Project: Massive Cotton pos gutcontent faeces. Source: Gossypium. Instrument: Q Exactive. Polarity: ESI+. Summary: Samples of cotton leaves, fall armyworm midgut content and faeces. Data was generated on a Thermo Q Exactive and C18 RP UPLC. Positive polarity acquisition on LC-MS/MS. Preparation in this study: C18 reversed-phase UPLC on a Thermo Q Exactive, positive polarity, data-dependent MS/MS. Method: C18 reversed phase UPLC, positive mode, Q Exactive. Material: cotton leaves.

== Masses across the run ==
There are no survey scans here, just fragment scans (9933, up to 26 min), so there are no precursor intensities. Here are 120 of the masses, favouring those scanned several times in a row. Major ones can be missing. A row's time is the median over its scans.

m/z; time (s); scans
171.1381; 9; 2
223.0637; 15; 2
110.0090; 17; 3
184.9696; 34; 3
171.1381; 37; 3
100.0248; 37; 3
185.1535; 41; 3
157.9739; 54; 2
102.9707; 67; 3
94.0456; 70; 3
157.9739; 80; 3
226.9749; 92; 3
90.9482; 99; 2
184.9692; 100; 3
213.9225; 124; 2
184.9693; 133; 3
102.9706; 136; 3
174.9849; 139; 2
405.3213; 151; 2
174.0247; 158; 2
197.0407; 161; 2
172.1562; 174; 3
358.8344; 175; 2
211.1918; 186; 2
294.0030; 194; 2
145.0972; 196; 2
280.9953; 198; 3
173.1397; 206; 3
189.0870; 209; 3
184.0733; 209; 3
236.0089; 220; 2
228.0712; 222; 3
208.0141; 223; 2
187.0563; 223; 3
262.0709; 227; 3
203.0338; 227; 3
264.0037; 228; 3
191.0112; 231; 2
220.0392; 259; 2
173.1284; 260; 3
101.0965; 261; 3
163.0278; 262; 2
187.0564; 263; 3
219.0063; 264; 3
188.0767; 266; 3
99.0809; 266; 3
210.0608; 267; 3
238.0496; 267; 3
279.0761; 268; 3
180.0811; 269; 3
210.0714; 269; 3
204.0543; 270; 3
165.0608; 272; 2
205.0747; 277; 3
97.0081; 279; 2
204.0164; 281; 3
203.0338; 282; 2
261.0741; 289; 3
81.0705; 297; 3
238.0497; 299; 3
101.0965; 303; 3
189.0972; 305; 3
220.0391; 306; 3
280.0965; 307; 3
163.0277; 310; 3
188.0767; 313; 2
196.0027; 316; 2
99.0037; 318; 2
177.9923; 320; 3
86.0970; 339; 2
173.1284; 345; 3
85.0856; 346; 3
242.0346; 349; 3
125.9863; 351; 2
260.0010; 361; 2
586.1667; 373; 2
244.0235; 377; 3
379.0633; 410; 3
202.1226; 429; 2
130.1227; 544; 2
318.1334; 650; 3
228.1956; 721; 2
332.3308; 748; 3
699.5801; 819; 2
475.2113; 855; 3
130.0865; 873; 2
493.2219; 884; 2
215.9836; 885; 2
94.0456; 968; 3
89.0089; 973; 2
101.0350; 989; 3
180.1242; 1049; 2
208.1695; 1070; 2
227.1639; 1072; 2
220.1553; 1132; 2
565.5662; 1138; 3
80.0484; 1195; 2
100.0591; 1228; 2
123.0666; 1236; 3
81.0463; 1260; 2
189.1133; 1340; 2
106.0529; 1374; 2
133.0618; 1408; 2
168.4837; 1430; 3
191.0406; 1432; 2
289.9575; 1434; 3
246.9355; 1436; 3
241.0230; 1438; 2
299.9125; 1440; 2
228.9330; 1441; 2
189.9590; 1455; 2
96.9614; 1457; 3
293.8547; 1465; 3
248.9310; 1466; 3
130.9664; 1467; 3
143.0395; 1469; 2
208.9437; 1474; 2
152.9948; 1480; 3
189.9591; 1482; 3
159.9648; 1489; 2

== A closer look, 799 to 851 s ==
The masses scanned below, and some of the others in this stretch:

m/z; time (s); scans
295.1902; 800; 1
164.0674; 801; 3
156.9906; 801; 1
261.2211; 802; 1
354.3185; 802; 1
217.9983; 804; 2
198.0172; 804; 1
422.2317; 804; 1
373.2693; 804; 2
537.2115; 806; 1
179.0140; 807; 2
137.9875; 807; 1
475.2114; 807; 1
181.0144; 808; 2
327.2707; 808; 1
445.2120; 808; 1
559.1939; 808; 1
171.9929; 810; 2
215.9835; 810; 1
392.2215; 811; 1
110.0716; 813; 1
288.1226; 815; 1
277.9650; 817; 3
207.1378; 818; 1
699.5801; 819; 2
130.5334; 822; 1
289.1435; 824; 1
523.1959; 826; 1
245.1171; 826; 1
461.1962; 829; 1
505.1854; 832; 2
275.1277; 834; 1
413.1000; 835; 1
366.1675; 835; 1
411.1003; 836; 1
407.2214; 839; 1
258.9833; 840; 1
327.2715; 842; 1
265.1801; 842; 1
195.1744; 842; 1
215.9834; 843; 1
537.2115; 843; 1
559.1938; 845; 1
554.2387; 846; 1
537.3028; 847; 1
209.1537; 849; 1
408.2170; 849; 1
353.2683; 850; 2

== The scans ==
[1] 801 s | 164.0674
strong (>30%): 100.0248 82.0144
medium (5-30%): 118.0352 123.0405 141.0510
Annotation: Likely magnesium adduct ion: MgC6H10N3O+.

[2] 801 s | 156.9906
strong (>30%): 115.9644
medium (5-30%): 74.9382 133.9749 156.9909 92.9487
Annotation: Likely inorganic or metal-containing ion.

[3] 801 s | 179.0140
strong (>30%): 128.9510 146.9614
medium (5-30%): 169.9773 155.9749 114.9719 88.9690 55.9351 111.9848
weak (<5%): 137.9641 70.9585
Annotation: Likely inorganic or metal-containing ion.

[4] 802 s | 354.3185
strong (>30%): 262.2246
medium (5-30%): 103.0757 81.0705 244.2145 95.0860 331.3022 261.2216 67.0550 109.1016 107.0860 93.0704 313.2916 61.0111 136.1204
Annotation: Small ions: 109.1016 C8H13+, 103.0757 C5H11O2+, 95.0860 C7H11+, 81.0705 C6H9+, 67.0550 C5H7+.

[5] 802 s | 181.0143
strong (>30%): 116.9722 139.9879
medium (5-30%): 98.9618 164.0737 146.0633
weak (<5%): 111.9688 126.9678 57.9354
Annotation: Likely inorganic or metal-containing ion.

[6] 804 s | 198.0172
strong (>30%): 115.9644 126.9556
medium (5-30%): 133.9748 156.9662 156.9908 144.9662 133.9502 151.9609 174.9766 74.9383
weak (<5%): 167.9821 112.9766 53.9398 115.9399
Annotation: Likely inorganic or metal-containing ion.

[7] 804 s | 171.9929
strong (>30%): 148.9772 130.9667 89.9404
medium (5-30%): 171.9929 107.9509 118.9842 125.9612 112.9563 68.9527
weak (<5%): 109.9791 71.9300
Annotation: Likely inorganic or metal-containing ion.

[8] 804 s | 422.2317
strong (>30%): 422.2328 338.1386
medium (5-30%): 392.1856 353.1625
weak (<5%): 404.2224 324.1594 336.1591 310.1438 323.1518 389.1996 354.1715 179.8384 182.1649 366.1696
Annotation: Peaks explained: 404.2224 C26H30NO3+, 354.1715 C21H24NO4+. Tentative composition C26H32NO4+.

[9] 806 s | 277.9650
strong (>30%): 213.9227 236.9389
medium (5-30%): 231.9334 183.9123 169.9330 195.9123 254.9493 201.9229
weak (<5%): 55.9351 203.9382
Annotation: Likely inorganic or metal-containing ion.

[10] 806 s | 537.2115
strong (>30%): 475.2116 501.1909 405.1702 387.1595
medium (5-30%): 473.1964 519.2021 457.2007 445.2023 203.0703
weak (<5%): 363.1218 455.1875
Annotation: Mass differences fit H2O to 519.2021, CH2O2 + H2O to 473.1964, C5H8O4 to 405.1702. Assigned product ions: 501.1909 C30H29O7+, 475.2116 C29H31O6+, 405.1702 C25H25O5+. Tentative composition C30H33O9+.

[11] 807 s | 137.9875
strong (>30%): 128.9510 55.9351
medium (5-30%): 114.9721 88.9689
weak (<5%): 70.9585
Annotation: Likely inorganic or metal-containing ion.

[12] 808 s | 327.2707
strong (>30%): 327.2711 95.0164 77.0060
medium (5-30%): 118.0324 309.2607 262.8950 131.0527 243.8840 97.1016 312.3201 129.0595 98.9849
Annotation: Mass differences fit H2O to 309.2607. Small ions: 97.1016 C7H13+.

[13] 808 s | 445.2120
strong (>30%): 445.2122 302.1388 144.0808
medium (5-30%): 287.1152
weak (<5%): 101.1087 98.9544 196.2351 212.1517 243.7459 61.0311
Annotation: Tentative composition C27H29N2O4+.
Candidates for C27H28N2O4 [M+H]+, with the chance of each:
Cc1[nH]c2ccccc2c1CN1CCC2(CC1)CC(=O)c1cc(C=CC(=O)CO)ccc1O2 (0.14)
COC(=O)C=Cc1ccc2c(c1)C(=O)CC1(CCN(C(C)c3cc4ccccc4[nH]3)CC1)O2 (0.04)
CC(c1c[nH]c2ccccc12)N1CCCC2(CC1)CC(=O)c1cc(C=CC(=O)O)ccc1O2 (0.03)
Cn1c(CN2CCC3(CC2)CC(=O)c2cc(C=CC(=O)CO)ccc2O3)cc2ccccc21 (0.03)
not listed (0.76)

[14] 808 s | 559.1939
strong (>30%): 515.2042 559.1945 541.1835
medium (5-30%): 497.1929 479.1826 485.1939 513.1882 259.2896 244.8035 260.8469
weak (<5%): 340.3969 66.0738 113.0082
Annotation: Candidate ion formulas, none certain: C27H31N2O11+, score 0.23.

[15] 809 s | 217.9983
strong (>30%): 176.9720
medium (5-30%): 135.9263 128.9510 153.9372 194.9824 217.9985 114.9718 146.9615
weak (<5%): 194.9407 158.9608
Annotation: Likely inorganic or metal-containing ion.

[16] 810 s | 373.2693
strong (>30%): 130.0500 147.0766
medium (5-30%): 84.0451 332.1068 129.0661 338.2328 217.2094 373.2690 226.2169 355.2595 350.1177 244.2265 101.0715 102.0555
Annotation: Assigned product ions: 338.2328 C19H32NO4+, 226.2169 C14H28NO+, 147.0766 C5H11N2O3+, 130.0500 C5H8NO3+, 129.0661 C5H9N2O2+, 84.0451 C4H6NO+. Ion C19H37N2O5+, likely [M+H]+ of C19H36N2O5; structure open. Class: Carboxylic acids and derivatives.
Candidates for C19H36N2O5 [M+H]+, with the chance of each:
3-hydroxytetradecanoyl glutamine, CCCCCCCCCCCC(O)CC(=O)NC(CCC(N)=O)C(=O)O (in silico) (0.12)
not listed (0.88)

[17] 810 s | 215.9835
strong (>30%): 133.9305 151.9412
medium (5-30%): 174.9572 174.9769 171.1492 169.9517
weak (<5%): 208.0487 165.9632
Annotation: Likely inorganic or metal-containing ion.

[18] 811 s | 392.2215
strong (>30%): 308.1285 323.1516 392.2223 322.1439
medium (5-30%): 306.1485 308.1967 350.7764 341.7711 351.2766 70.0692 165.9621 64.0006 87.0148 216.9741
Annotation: Assigned ions: 322.1439 C20H20NO3+, 308.1285 C19H18NO3+. Tentative composition C25H30NO3+.

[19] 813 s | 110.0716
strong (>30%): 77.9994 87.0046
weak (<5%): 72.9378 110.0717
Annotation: Tentative composition C5H8N3+. The call may need more than this one scan. Much of the strong signal is not assigned to this ion.

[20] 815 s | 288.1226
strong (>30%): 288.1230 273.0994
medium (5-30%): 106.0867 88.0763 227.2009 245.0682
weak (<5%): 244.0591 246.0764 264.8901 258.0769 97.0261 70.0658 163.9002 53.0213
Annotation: Small ions: 106.0867 C4H12NO2+, 88.0763 C4H10NO+.

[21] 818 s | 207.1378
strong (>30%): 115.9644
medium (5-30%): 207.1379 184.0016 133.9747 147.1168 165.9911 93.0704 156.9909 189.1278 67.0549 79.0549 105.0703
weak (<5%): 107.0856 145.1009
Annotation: Mass differences fit C2H4O2 to 147.1168. Fragments: 189.1278 C13H17O+, 147.1168 C11H15+, 93.0704 C7H9+. Tentative composition C13H19O2+. Much of the strong signal is not assigned to this ion.

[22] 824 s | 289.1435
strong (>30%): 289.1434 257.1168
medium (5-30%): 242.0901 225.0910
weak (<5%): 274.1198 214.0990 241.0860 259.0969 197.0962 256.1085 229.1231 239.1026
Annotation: Assigned ions: 259.0969 C15H15O4+, 241.0860 C15H13O3+, 225.0910 C15H13O2+, 197.0962 C14H13O+. Tentative composition C17H21O4+.

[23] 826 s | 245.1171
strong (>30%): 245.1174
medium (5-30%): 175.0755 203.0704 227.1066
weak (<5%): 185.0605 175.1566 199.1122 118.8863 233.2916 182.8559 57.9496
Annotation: Mass differences fit H2O to 227.1066, C3H6 to 203.0704. Peaks explained: 227.1066 C15H15O2+, 203.0704 C12H11O3+, 175.0755 C11H11O2+. Ion C15H17O3+, likely [M+H]+ of C15H16O3; structure open.

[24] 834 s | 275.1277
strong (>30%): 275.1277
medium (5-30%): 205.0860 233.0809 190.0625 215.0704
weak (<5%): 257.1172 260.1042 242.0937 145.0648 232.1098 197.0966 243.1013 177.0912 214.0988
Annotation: Fragments: 233.0809 C13H13O4+, 215.0704 C13H11O3+, 205.0860 C12H13O3+, 145.0648 C10H9O+. The ion is C16H19O4+.

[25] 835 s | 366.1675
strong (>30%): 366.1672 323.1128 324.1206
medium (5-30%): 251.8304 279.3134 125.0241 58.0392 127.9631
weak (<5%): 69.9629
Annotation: Tentative composition C20H25NNaO4+.

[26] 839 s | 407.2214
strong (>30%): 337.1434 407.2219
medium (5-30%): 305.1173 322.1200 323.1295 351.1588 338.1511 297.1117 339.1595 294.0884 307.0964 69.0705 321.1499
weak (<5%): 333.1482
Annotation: Fragments: 339.1595 C21H23O4+, 323.1295 C20H19O4+, 305.1173 C20H17O3+. The ion is C26H31O4+.

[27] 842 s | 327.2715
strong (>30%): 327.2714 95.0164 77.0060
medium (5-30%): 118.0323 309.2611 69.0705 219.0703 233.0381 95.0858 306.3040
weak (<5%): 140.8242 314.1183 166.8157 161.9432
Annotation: Small ions: 95.0858 C7H11+, 69.0705 C5H9+.

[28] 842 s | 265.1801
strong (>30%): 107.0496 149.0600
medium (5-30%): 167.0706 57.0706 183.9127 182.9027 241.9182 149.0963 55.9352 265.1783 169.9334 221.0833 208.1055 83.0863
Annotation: Assigned ions: 167.0706 C9H11O3+, 149.0600 C9H9O2+, 107.0496 C7H7O+. Ion C16H25O3+, likely [M+H]+ of C16H24O3; structure open.
Candidates for C16H24O3 [M+H]+, with the chance of each:
CCCCCCCOC(=O)CCc1ccc(O)cc1 (in silico) (0.15)
not listed (0.85)

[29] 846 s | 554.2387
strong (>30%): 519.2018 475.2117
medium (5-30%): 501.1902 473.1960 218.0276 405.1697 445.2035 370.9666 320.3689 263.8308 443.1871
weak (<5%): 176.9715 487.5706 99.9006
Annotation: Fragments: 519.2018 C30H31O8+, 475.2117 C29H31O6+. Tentative composition C30H36NO9+.

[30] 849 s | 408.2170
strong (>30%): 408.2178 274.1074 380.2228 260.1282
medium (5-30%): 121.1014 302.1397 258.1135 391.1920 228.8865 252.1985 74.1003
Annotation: Mass differences fit CO to 380.2228. Peaks explained: 391.1920 C25H27O4+, 380.2228 C24H30NO3+, 302.1397 C17H20NO4+, 260.1282 C15H18NO3+, 258.1135 C15H16NO3+, 121.1014 C9H13+. Ion C25H30NO4+, likely [M+H]+ of C25H29NO4; structure open.

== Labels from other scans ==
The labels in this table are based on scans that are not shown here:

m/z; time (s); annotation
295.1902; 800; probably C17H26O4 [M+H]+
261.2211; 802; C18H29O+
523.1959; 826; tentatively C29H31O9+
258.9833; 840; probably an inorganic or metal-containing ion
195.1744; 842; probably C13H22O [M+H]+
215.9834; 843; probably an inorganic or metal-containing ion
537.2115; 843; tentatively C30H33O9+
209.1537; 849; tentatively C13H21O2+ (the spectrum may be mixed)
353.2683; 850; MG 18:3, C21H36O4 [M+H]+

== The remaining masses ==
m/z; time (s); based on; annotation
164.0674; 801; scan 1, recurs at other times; probably a magnesium adduct ion (perhaps background, or a peak's tail)
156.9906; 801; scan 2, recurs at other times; probably an inorganic or metal-containing ion (perhaps background, or a peak's tail)
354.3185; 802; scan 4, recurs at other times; not assigned (perhaps background, or a peak's tail)
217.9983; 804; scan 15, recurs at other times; probably an inorganic or metal-containing ion (perhaps background, or a peak's tail)
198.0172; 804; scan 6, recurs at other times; probably an inorganic or metal-containing ion (perhaps background, or a peak's tail)
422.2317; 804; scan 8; tentatively C26H32NO4+
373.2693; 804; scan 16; probably C19H36N2O5 [M+H]+
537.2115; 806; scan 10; tentatively C30H33O9+
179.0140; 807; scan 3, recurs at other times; probably an inorganic or metal-containing ion (perhaps background, or a peak's tail)
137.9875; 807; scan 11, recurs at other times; probably an inorganic or metal-containing ion (perhaps background, or a peak's tail)
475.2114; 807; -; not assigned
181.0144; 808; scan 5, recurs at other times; probably an inorganic or metal-containing ion (perhaps background, or a peak's tail)
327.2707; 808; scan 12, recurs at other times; not assigned (perhaps background, or a peak's tail)
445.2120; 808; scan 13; tentatively C27H29N2O4+
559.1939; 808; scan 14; not assigned
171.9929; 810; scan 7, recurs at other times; probably an inorganic or metal-containing ion (perhaps background, or a peak's tail)
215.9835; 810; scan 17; probably an inorganic or metal-containing ion
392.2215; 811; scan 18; tentatively C25H30NO3+
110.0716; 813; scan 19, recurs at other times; tentatively C5H8N3+ (the spectrum may be mixed) (perhaps background, or a peak's tail)
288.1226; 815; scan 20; not assigned
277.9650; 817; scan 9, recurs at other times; probably an inorganic or metal-containing ion (perhaps background, or a peak's tail)
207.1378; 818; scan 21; tentatively C13H19O2+ (the spectrum may be mixed)
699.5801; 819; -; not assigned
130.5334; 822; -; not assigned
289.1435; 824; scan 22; tentatively C17H21O4+
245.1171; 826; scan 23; probably C15H16O3 [M+H]+
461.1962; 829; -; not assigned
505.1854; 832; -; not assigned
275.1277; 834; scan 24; C16H19O4+
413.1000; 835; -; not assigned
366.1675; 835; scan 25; tentatively C20H25NNaO4+
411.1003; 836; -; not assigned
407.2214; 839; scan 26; probably C26H31O4+
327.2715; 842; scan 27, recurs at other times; not assigned (perhaps background, or a peak's tail)
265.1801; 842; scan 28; probably C16H24O3 [M+H]+
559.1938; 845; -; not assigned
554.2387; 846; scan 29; tentatively C30H36NO9+
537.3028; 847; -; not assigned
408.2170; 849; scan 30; probably C25H29NO4 [M+H]+